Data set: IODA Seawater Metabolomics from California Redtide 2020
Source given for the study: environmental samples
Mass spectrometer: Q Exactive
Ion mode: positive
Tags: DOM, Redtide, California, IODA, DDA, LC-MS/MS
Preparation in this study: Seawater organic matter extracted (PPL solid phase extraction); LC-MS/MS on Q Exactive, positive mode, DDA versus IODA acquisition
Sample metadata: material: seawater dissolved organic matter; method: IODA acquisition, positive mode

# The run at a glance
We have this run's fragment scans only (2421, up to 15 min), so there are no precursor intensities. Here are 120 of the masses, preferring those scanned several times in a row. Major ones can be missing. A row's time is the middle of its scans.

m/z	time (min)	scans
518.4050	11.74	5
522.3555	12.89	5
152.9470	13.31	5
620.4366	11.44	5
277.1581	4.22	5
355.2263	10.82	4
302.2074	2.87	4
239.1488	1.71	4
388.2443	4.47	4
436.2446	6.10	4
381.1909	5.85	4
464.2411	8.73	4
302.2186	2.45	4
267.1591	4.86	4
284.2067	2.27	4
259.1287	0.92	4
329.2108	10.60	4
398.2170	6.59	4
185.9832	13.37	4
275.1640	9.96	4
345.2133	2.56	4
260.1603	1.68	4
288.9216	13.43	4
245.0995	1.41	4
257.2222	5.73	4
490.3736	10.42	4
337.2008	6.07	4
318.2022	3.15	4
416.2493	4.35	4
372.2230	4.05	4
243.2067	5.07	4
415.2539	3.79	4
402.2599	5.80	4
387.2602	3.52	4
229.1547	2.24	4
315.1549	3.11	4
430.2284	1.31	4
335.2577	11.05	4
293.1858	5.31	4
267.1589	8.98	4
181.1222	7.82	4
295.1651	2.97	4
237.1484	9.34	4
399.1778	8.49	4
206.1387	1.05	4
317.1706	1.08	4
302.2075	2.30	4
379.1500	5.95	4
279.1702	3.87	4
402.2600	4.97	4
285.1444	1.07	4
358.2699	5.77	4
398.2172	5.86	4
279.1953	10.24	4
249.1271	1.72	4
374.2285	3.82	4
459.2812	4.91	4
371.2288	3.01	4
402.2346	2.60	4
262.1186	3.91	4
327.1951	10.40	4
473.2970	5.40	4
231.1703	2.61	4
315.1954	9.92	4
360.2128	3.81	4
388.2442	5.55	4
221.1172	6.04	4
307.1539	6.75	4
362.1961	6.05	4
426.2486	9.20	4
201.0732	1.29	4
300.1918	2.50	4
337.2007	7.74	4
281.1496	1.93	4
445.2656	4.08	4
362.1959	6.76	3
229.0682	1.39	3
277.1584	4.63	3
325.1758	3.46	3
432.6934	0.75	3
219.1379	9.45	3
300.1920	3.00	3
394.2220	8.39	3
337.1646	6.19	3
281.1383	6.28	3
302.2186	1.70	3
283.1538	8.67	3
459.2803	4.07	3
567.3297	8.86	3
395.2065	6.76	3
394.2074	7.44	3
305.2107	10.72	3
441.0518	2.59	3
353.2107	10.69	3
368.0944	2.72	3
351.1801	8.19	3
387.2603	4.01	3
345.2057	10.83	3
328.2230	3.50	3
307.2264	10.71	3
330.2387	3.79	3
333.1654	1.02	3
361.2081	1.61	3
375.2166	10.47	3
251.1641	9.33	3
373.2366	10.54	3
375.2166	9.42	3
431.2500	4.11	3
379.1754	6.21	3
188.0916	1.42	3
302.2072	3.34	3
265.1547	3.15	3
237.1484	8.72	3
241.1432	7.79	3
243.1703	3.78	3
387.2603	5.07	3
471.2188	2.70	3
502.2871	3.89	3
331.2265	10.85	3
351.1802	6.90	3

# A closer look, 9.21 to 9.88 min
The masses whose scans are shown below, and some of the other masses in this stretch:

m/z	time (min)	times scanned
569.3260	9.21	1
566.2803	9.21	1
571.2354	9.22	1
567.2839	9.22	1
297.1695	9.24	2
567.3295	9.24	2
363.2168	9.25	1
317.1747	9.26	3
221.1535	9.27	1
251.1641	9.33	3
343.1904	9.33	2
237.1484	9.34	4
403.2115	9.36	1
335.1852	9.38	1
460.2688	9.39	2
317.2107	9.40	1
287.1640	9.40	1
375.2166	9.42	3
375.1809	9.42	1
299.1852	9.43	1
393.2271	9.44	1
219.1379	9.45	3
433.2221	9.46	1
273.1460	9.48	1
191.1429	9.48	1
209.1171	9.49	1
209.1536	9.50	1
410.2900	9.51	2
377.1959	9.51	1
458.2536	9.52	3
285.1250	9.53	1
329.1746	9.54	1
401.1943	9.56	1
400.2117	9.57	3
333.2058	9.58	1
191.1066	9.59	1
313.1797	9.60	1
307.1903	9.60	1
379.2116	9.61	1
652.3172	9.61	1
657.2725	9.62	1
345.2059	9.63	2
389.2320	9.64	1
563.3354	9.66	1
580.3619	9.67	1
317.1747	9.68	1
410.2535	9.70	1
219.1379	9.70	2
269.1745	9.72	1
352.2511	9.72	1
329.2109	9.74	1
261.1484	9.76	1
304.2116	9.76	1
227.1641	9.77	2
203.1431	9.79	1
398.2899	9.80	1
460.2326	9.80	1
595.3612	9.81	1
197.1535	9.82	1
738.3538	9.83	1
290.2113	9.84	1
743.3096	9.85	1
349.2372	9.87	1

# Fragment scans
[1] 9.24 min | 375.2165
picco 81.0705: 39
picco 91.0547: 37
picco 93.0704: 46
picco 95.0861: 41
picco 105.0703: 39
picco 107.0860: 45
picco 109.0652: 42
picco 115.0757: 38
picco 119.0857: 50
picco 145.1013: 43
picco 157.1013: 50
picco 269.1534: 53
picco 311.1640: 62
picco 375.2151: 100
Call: The ion is C22H31O5+.
Fragment ions: 375.2151: precursor; 311.1640: C20H23O3+; 269.1534: C18H21O2+ (loss of C4H10O3); 157.1013: C12H13+; 119.0857: C9H11+; 115.0757: C6H11O2+; 109.0652: C7H9O+; 107.0860: C8H11+; 105.0703: C8H9+; 95.0861: C7H11+; 93.0704: C7H9+; 91.0547: C7H7+; 81.0705: C6H9+

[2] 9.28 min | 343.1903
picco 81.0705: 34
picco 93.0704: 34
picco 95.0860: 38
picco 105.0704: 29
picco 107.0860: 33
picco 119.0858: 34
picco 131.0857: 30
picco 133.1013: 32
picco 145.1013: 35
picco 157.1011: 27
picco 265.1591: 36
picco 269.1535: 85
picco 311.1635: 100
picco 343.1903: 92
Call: Level 4: C21H27O4+.
Fragment ions: 343.1903: precursor; 311.1635: C20H23O3+ (loss of CH4O); 269.1535: C18H21O2+ (loss of C3H6O2); 265.1591: C19H21O+ (loss of C2H6O3); 157.1011: C12H13+ (loss of C9H14O4); 119.0858: C9H11+; 107.0860: C8H11+; 105.0704: C8H9+; 95.0860: C7H11+; 93.0704: C7H9+; 81.0705: C6H9+

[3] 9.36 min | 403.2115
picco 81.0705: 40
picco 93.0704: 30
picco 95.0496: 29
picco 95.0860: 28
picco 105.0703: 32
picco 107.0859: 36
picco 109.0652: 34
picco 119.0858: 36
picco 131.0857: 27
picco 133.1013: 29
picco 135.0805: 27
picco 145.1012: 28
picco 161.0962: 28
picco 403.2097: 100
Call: Ion C23H31O6+, likely [M+H]+ of C23H30O6; structure open.
Fragment ions: 403.2097: precursor; 161.0962: C11H13O+; 119.0858: C9H11+; 109.0652: C7H9O+; 107.0859: C8H11+; 105.0703: C8H9+; 95.0860: C7H11+; 95.0496: C6H7O+; 93.0704: C7H9+; 81.0705: C6H9+

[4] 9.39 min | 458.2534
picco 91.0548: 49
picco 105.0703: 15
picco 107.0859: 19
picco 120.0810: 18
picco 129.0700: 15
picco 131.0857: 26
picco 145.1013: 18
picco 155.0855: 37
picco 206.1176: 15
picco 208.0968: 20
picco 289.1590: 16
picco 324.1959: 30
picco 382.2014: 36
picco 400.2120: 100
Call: The ion is C26H36NO6+.
Fragment ions: 400.2120: C23H30NO5+ (loss of C3H6O); 382.2014: C23H28NO4+ (loss of C3H8O2); 324.1959: C21H26NO2+ (loss of C5H10O4); 208.0968: C11H14NO3+; 206.1176: C12H16NO2+; 155.0855: C12H11+; 129.0700: C10H9+; 120.0810: C8H10N+; 107.0859: C8H11+; 105.0703: C8H9+; 91.0548: C7H7+

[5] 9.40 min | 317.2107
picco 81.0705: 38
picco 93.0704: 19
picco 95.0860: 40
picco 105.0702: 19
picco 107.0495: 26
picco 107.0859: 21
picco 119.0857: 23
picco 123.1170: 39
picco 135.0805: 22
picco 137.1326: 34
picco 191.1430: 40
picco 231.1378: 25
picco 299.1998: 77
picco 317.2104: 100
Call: The ion is C20H29O3+.
Fragment ions: 317.2104: precursor; 299.1998: C20H27O2+ (loss of H2O); 231.1378: C15H19O2+ (loss of C5H10O); 191.1430: C13H19O+ (loss of C7H10O2); 137.1326: C10H17+ (loss of C10H12O3); 123.1170: C9H15+ (loss of C11H14O3); 119.0857: C9H11+ (loss of C11H18O3); 107.0859: C8H11+; 107.0495: C7H7O+; 105.0702: C8H9+; 95.0860: C7H11+; 93.0704: C7H9+; 81.0705: C6H9+

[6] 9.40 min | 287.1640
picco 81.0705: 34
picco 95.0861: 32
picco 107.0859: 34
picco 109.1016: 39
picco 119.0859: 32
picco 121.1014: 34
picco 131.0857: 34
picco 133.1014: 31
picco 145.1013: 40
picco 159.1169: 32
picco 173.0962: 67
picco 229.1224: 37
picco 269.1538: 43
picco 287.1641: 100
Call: The ion is C18H23O3+.
Fragment ions: 287.1641: precursor; 269.1538: C18H21O2+ (loss of H2O); 229.1224: C15H17O2+ (loss of C3H6O); 173.0962: C12H13O+ (loss of C6H10O2); 159.1169: C12H15+ (loss of C6H8O3); 119.0859: C9H11+ (loss of C9H12O3); 109.1016: C8H13+ (loss of C10H10O3); 107.0859: C8H11+ (loss of C10H12O3); 95.0861: C7H11+ (loss of C11H12O3); 81.0705: C6H9+

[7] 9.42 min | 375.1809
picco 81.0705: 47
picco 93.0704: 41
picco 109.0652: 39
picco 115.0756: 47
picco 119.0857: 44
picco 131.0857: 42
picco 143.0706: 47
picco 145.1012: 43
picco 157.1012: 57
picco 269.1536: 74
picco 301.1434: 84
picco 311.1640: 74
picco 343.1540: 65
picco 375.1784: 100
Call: Small ions: 157.1012 C12H13+, 143.0706 C7H11O3+, 119.0857 C9H11+, 115.0756 C6H11O2+, 109.0652 C7H9O+, 93.0704 C7H9+. Candidate ion formulas, none certain: C21H27O6+, score 0.36.

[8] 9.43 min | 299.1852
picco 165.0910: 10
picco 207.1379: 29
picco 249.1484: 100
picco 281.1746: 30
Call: The ion is C16H27O5+.
Fragment ions: 281.1746: C16H25O4+ (loss of H2O); 249.1484: C15H21O3+; 207.1379: C13H19O2+ (loss of C3H8O3); 165.0910: C10H13O2+ (loss of C6H14O3)

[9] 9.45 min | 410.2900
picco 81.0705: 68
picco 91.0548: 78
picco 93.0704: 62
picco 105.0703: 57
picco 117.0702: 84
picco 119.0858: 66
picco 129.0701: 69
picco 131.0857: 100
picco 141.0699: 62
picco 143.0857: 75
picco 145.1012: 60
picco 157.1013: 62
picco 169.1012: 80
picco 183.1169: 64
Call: Ion C23H40NO5+, likely [M+NH4]+ of C23H36O5; structure open.
Fragment ions: 183.1169: C14H15+; 169.1012: C13H13+; 157.1013: C12H13+; 143.0857: C11H11+; 141.0699: C11H9+; 129.0701: C10H9+; 119.0858: C9H11+; 117.0702: C9H9+; 105.0703: C8H9+; 93.0704: C7H9+; 91.0548: C7H7+; 81.0705: C6H9+

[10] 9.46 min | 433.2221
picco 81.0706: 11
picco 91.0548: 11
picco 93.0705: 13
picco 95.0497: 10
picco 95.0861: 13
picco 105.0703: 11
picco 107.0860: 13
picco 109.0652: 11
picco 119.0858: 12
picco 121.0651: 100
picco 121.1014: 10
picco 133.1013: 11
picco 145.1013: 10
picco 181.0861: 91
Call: Best ion formula, uncertain: C24H33O7+.
Fragment ions: 181.0861: C10H13O3+; 121.0651: C8H9O+; 119.0858: C9H11+; 109.0652: C7H9O+; 107.0860: C8H11+; 105.0703: C8H9+; 95.0861: C7H11+; 95.0497: C6H7O+; 93.0705: C7H9+; 91.0548: C7H7+; 81.0706: C6H9+

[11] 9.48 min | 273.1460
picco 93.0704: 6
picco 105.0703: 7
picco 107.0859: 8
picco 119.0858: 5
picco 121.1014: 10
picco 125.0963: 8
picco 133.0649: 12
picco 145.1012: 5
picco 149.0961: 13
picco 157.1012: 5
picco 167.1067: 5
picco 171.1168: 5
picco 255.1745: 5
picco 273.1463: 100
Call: Ion C15H22NaO3+, likely [M+Na]+ of C15H22O3; structure open.
Fragment ions: 273.1463: precursor; 171.1168: C13H15+; 167.1067: C10H15O2+ (loss of C5H7NaO); 157.1012: C12H13+; 149.0961: C10H13O+ (loss of C5H9NaO2); 133.0649: C9H9O+ (loss of C6H13NaO2); 125.0963: C8H13O+ (loss of C7H9NaO2); 119.0858: C9H11+ (loss of C6H11NaO3); 107.0859: C8H11+ (loss of C7H11NaO3); 105.0703: C8H9+ (loss of C7H13NaO3); 93.0704: C7H9+ (loss of C8H13NaO3)

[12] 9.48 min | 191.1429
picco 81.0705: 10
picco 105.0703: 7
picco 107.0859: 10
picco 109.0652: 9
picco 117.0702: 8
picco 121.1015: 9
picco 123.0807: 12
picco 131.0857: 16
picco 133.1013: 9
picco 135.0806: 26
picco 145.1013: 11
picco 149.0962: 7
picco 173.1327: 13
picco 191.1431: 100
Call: The ion is C13H19O+.
Fragment ions: 191.1431: precursor; 173.1327: C13H17+ (loss of H2O); 149.0962: C10H13O+ (loss of C3H6); 123.0807: C8H11O+ (loss of C5H8); 117.0702: C9H9+ (loss of C4H10O); 109.0652: C7H9O+ (loss of C6H10); 107.0859: C8H11+ (loss of C5H8O); 105.0703: C8H9+ (loss of C5H10O); 81.0705: C6H9+ (loss of C7H10O)

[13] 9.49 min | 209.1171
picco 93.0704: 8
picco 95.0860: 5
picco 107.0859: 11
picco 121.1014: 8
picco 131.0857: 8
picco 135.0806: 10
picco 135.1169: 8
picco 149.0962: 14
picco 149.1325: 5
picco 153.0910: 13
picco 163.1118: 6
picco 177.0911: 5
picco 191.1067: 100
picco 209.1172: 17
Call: The ion is C12H17O3+.
Fragment ions: 209.1172: precursor; 191.1067: C12H15O2+ (loss of H2O); 177.0911: C11H13O2+ (loss of CH4O); 163.1118: C11H15O+ (loss of CH2O2); 153.0910: C9H13O2+ (loss of C3H4O); 149.0962: C10H13O+ (loss of C2H4O2); 135.1169: C10H15+ (loss of C2H2O3); 107.0859: C8H11+ (loss of C4H6O3); 95.0860: C7H11+ (loss of C5H6O3); 93.0704: C7H9+ (loss of C5H8O3)

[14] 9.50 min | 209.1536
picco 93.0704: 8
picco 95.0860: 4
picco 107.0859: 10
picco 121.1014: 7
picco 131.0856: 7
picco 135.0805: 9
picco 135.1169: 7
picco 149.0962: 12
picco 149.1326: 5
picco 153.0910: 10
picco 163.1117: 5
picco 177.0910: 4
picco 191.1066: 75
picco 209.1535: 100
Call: The ion is C13H21O2+.

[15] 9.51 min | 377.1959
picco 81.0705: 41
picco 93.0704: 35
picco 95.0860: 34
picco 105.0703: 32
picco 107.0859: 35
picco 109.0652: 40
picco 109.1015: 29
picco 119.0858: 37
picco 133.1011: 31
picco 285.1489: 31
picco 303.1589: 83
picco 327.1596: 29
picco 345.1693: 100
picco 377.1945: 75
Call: Ion C21H29O6+, likely [M+H]+ of C21H28O6; structure open.
Fragment ions: 377.1945: precursor; 345.1693: C20H25O5+ (loss of CH4O); 327.1596: C20H23O4+; 303.1589: C18H23O4+ (loss of C3H6O2); 285.1489: C18H21O3+ (loss of C3H8O3); 119.0858: C9H11+; 109.1015: C8H13+; 109.0652: C7H9O+; 107.0859: C8H11+; 105.0703: C8H9+; 95.0860: C7H11+; 93.0704: C7H9+; 81.0705: C6H9+

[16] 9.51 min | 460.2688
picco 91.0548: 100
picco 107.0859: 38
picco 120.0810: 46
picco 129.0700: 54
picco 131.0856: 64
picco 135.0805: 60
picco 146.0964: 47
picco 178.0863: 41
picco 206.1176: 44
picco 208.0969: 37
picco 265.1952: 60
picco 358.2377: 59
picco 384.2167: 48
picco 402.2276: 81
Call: The ion is C26H38NO6+.
Fragment ions: 402.2276: C23H32NO5+ (loss of C3H6O); 384.2167: C23H30NO4+ (loss of C3H8O2); 358.2377: C22H32NO3+ (loss of C4H6O3); 265.1952: C20H25+ (loss of C6H13NO6); 208.0969: C11H14NO3+; 206.1176: C12H16NO2+; 178.0863: C10H12NO2+; 146.0964: C10H12N+; 129.0700: C10H9+; 120.0810: C8H10N+; 107.0859: C8H11+; 91.0548: C7H7+

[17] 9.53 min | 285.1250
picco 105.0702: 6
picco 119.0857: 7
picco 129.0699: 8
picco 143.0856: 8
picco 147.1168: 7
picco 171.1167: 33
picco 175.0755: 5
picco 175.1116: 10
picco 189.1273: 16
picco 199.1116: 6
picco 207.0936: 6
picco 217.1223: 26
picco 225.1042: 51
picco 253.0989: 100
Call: Best ion formula, uncertain: C15H22ClO3+.
Fragment ions: 253.0989: C14H18ClO2+ (loss of CH4O); 225.1042: C13H18ClO+ (loss of C2H4O2); 217.1223: C14H17O2+; 207.0936: C13H16Cl+ (loss of C2H6O3); 199.1116: C14H15O+; 189.1273: C13H17O+ (loss of C2H5ClO2); 175.1116: C12H15O+ (loss of C3H7ClO2); 171.1167: C13H15+; 147.1168: C11H15+ (loss of C4H7ClO3); 143.0856: C11H11+; 129.0699: C10H9+; 119.0857: C9H11+ (loss of C6H11ClO3); 105.0702: C8H9+ (loss of C7H13ClO3)

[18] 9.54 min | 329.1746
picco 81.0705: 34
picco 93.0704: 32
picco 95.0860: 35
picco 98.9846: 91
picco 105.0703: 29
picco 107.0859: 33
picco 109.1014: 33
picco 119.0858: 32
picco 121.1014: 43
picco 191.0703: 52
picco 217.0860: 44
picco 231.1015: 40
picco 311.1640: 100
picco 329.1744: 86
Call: The ion is C20H25O4+.
Fragment ions: 329.1744: precursor; 311.1640: C20H23O3+ (loss of H2O); 231.1015: C14H15O3+ (loss of C6H10O); 217.0860: C13H13O3+ (loss of C7H12O); 191.0703: C11H11O3+ (loss of C9H14O); 119.0858: C9H11+; 109.1014: C8H13+; 107.0859: C8H11+; 105.0703: C8H9+; 95.0860: C7H11+; 93.0704: C7H9+; 81.0705: C6H9+

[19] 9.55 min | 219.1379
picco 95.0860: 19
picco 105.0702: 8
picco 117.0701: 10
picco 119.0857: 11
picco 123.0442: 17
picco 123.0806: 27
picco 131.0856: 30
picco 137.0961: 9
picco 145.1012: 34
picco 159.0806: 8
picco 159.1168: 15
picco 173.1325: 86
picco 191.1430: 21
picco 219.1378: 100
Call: The ion is C14H19O2+.
Fragment ions: 219.1378: precursor; 191.1430: C13H19O+ (loss of CO); 173.1325: C13H17+ (loss of CH2O2); 159.1168: C12H15+ (loss of C2H4O2); 159.0806: C11H11O+ (loss of C3H8O); 137.0961: C9H13O+ (loss of C5H6O); 123.0806: C8H11O+ (loss of C6H8O); 123.0442: C7H7O2+ (loss of C7H12); 119.0857: C9H11+ (loss of C5H8O2); 117.0701: C9H9+ (loss of C5H10O2); 105.0702: C8H9+ (loss of C6H10O2); 95.0860: C7H11+ (loss of C7H8O2)

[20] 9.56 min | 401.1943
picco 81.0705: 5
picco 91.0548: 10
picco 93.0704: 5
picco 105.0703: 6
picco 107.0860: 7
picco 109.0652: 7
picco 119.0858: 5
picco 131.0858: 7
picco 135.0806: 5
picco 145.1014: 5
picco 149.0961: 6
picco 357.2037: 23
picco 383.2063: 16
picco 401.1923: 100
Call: Ion C21H30NaO6+, likely [M+Na]+ of C21H30O6; structure open.
Fragment ions: 401.1923: precursor; 357.2037: C20H30NaO4+ (loss of CO2); 149.0961: C10H13O+; 119.0858: C9H11+; 109.0652: C7H9O+; 107.0860: C8H11+; 105.0703: C8H9+; 93.0704: C7H9+; 91.0548: C7H7+; 81.0705: C6H9+

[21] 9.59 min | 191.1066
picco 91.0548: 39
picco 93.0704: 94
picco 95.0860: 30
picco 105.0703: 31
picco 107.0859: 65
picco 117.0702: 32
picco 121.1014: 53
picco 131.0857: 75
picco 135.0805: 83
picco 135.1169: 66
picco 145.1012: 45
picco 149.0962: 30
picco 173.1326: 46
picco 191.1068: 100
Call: The ion is C12H15O2+.
Fragment ions: 191.1068: precursor; 149.0962: C10H13O+ (loss of C2H2O); 135.1169: C10H15+ (loss of C2O2); 117.0702: C9H9+ (loss of C3H6O2); 107.0859: C8H11+ (loss of C4H4O2); 105.0703: C8H9+ (loss of C4H6O2); 95.0860: C7H11+ (loss of C5H4O2); 93.0704: C7H9+ (loss of C5H6O2); 91.0548: C7H7+ (loss of C5H8O2)

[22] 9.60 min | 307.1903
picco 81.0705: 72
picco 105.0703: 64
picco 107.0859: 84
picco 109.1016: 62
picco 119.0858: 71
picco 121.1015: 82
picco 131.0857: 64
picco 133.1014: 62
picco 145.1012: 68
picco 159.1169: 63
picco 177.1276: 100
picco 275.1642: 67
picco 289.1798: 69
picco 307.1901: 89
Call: The ion is C18H27O4+.
Fragment ions: 307.1901: precursor; 289.1798: C18H25O3+ (loss of H2O); 275.1642: C17H23O3+ (loss of CH4O); 177.1276: C12H17O+ (loss of C6H10O3); 159.1169: C12H15+ (loss of C6H12O4); 119.0858: C9H11+ (loss of C9H16O4); 109.1016: C8H13+ (loss of C10H14O4); 107.0859: C8H11+; 105.0703: C8H9+; 81.0705: C6H9+

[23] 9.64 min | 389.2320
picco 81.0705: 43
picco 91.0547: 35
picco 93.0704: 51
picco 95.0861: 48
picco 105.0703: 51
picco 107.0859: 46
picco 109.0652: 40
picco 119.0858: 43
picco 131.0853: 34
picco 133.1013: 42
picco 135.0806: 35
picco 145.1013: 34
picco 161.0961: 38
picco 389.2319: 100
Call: The ion is C23H33O5+. This scan alone may not settle the call.
Fragment ions: 389.2319: precursor; 161.0961: C11H13O+; 119.0858: C9H11+; 109.0652: C7H9O+; 107.0859: C8H11+; 105.0703: C8H9+; 95.0861: C7H11+; 93.0704: C7H9+; 91.0547: C7H7+; 81.0705: C6H9+

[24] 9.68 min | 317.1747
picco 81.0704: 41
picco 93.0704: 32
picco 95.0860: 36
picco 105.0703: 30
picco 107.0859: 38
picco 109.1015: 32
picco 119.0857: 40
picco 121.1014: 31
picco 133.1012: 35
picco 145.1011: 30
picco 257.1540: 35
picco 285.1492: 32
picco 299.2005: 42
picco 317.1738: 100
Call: The ion is C19H25O4+.
Fragment ions: 317.1738: precursor; 285.1492: C18H21O3+ (loss of CH4O); 257.1540: C17H21O2+ (loss of C2H4O2); 119.0857: C9H11+ (loss of C10H14O4); 109.1015: C8H13+; 107.0859: C8H11+; 105.0703: C8H9+; 95.0860: C7H11+; 93.0704: C7H9+; 81.0704: C6H9+

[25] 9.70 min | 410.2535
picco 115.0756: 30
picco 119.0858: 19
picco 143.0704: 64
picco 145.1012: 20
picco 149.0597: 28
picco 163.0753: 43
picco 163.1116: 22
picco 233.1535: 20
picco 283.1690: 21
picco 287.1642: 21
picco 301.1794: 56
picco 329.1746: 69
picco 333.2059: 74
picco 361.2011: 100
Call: Ion C22H36NO6+, likely [M+NH4]+ of C22H32O6; structure open.
Fragment ions: 361.2011: C21H29O5+; 333.2059: C20H29O4+ (loss of C2H7NO2); 329.1746: C20H25O4+; 301.1794: C19H25O3+; 283.1690: C19H23O2+; 233.1535: C15H21O2+ (loss of C7H15NO4); 163.1116: C11H15O+; 163.0753: C10H11O2+; 149.0597: C9H9O2+; 143.0704: C7H11O3+; 119.0858: C9H11+; 115.0756: C6H11O2+

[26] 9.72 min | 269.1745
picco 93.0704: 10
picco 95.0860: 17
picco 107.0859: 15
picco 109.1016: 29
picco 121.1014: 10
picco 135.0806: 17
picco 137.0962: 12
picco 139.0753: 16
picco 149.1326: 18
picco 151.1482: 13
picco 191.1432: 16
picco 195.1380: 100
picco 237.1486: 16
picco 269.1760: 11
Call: Ion C15H25O4+, likely [M+H]+ of C15H24O4; structure open.
Fragment ions: 269.1760: precursor; 237.1486: C14H21O3+ (loss of CH4O); 195.1380: C12H19O2+ (loss of C3H6O2); 191.1432: C13H19O+ (loss of C2H6O3); 151.1482: C11H19+ (loss of C4H6O4); 149.1326: C11H17+ (loss of C4H8O4); 139.0753: C8H11O2+ (loss of C7H14O2); 137.0962: C9H13O+ (loss of C6H12O3); 109.1016: C8H13+ (loss of C7H12O4); 107.0859: C8H11+ (loss of C7H14O4); 95.0860: C7H11+ (loss of C8H14O4); 93.0704: C7H9+ (loss of C8H16O4)

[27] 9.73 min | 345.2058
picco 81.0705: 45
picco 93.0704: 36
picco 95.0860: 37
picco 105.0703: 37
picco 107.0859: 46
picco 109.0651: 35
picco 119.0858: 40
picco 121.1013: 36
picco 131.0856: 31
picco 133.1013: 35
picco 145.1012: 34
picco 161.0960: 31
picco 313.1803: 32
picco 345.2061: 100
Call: The ion is C21H29O4+.
Fragment ions: 345.2061: precursor; 313.1803: C20H25O3+ (loss of CH4O); 161.0960: C11H13O+ (loss of C10H16O3); 119.0858: C9H11+; 109.0651: C7H9O+; 107.0859: C8H11+; 105.0703: C8H9+; 95.0860: C7H11+; 93.0704: C7H9+; 81.0705: C6H9+

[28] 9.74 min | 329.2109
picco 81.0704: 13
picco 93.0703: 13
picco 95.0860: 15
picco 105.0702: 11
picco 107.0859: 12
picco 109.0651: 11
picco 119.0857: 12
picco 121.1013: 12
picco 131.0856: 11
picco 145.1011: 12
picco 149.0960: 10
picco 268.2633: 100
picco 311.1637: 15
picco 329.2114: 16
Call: Ion C21H29O3+, likely [M+H]+ of C21H28O3; structure open.
Fragment ions: 329.2114: precursor; 149.0960: C10H13O+ (loss of C11H16O2); 119.0857: C9H11+; 109.0651: C7H9O+; 107.0859: C8H11+; 105.0702: C8H9+; 95.0860: C7H11+; 93.0703: C7H9+; 81.0704: C6H9+

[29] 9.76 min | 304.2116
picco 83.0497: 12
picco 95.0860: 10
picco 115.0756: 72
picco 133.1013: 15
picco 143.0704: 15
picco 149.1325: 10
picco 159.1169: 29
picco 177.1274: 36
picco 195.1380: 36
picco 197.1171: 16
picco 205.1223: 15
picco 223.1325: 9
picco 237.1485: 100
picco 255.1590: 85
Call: The ion is C15H30NO5+.
Fragment ions: 255.1590: C14H23O4+; 237.1485: C14H21O3+; 223.1325: C13H19O3+; 205.1223: C13H17O2+; 195.1380: C12H19O2+; 177.1274: C12H17O+; 159.1169: C12H15+; 149.1325: C11H17+; 143.0704: C7H11O3+ (loss of C8H19NO2); 115.0756: C6H11O2+ (loss of C9H19NO3); 95.0860: C7H11+; 83.0497: C5H7O+

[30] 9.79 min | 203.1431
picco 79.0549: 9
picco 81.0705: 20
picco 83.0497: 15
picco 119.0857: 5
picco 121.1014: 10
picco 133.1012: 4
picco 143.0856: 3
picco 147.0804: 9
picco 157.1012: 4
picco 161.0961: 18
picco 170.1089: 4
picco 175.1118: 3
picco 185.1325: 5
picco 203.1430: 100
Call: The ion is C14H19O+.
Fragment ions: 203.1430: precursor; 185.1325: C14H17+ (loss of H2O); 175.1118: C12H15O+ (loss of C2H4); 170.1089: C13H14+•; 161.0961: C11H13O+ (loss of C3H6); 157.1012: C12H13+ (loss of C2H6O); 147.0804: C10H11O+ (loss of C4H8); 143.0856: C11H11+ (loss of C3H8O); 119.0857: C9H11+ (loss of C5H8O); 83.0497: C5H7O+ (loss of C9H12); 81.0705: C6H9+ (loss of C8H10O); 79.0549: C6H7+ (loss of C8H12O)

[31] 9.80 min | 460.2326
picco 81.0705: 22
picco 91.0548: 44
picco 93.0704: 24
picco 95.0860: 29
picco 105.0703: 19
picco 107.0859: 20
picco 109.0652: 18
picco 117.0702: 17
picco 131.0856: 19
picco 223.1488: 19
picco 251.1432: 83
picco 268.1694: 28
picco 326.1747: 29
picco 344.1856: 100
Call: The ion is C25H34NO7+.
Fragment ions: 344.1856: C20H26NO4+ (loss of C5H8O3); 326.1747: C20H24NO3+ (loss of C5H10O4); 268.1694: C18H22NO+ (loss of C7H12O6); 251.1432: C18H19O+; 223.1488: C17H19+; 117.0702: C9H9+; 109.0652: C7H9O+; 107.0859: C8H11+; 105.0703: C8H9+; 95.0860: C7H11+; 93.0704: C7H9+; 91.0548: C7H7+; 81.0705: C6H9+

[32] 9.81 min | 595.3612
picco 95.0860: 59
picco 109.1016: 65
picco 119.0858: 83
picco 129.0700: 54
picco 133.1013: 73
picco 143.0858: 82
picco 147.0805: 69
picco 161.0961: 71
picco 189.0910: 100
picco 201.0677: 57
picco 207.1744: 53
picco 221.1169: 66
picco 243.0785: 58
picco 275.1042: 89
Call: Small ions: 143.0858 C11H11+, 129.0700 C10H9+, 119.0858 C9H11+, 109.1016 C8H13+, 95.0860 C7H11+. Candidate ion formulas, none certain: C29H56O10P+, score 0.30.

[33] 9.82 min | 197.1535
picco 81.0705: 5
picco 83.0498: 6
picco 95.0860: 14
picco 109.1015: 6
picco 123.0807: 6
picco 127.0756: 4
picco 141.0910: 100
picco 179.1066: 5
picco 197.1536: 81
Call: The ion is C12H21O2+.
Fragment ions: 197.1536: precursor; 141.0910: C8H13O2+ (loss of C4H8); 127.0756: C7H11O2+ (loss of C5H10); 123.0807: C8H11O+ (loss of C4H10O); 109.1015: C8H13+ (loss of C4H8O2); 95.0860: C7H11+ (loss of C5H10O2); 83.0498: C5H7O+ (loss of C7H14O); 81.0705: C6H9+ (loss of C6H12O2)

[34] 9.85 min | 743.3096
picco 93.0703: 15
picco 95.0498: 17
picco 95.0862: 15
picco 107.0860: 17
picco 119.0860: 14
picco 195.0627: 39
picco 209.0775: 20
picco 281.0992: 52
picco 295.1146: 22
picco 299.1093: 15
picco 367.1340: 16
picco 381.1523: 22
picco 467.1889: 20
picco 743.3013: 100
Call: Small ions: 119.0860 C9H11+, 107.0860 C8H11+, 93.0703 C7H9+.

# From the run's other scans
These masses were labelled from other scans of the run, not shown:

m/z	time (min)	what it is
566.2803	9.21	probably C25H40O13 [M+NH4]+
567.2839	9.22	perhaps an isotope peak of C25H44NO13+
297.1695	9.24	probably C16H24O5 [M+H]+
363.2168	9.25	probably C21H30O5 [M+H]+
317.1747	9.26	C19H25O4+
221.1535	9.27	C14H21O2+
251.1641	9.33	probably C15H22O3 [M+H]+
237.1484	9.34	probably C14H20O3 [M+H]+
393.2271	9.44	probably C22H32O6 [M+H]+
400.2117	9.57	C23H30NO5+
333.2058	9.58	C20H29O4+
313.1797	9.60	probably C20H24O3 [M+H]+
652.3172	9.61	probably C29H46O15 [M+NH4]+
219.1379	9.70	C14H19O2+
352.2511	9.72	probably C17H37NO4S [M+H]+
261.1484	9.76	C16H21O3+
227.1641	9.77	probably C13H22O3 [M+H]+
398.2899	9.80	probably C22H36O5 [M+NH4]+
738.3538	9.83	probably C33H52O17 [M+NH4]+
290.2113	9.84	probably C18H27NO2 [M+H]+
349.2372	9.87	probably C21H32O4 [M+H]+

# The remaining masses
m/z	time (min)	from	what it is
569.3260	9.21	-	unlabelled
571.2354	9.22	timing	probably [M+Na]+ of the molecule that gives 566.2803 (C25H40O13)
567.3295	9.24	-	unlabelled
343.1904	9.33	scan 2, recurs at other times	C21H27O4+ (perhaps background, or a peak's tail)
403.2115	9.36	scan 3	probably C23H30O6 [M+H]+
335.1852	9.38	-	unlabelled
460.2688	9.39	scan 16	C26H38NO6+
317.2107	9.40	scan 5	C20H29O3+
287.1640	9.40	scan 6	C18H23O3+
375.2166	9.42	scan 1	C22H31O5+
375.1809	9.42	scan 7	unlabelled
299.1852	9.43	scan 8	C16H27O5+
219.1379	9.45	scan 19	C14H19O2+
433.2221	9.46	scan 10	tentatively C24H33O7+
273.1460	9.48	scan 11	probably C15H22O3 [M+Na]+
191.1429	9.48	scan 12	C13H19O+
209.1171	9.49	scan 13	C12H17O3+
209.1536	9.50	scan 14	probably C13H21O2+
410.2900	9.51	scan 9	probably C23H36O5 [M+NH4]+
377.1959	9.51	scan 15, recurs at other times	probably C21H28O6 [M+H]+ (perhaps background, or a peak's tail)
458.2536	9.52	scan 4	C26H36NO6+
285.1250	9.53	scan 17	tentatively C15H22ClO3+
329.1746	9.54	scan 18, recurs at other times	C20H25O4+ (perhaps background, or a peak's tail)
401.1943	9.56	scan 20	probably C21H30O6 [M+Na]+
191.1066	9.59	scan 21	C12H15O2+
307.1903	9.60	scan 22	C18H27O4+
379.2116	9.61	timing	probably [M+H]+ of the molecule that gives 401.1943 (C21H30O6)
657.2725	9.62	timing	probably [M+Na]+ of the molecule that gives 652.3172 (C29H46O15)
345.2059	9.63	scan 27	C21H29O4+
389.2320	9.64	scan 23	probably C23H33O5+
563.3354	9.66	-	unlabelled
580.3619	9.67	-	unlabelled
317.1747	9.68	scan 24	C19H25O4+
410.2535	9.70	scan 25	probably C22H32O6 [M+NH4]+
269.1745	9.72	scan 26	probably C15H24O4 [M+H]+
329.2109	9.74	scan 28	probably C21H28O3 [M+H]+
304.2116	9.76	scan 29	C15H30NO5+
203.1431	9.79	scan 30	C14H19O+
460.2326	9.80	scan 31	C25H34NO7+
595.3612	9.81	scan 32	unlabelled
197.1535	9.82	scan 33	C12H21O2+
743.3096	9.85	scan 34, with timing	probably [M+Na]+ of the molecule that gives 738.3538 (C33H52O17)

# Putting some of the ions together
- At 9.21 min, 2 masses probably come from one molecule, C25H40O13: 566.2803 [M+NH4]+ and 571.2354 [M+Na]+.
- At 9.56 min, 2 masses probably come from one molecule, C21H30O6: 401.1943 [M+Na]+ and 379.2116 [M+H]+.
- At 9.61 min, 2 masses probably come from one molecule, C29H46O15: 652.3172 [M+NH4]+ and 657.2725 [M+Na]+.
- At 9.83 min, 2 masses probably come from one molecule, C33H52O17: 738.3538 [M+NH4]+ and 743.3096 [M+Na]+.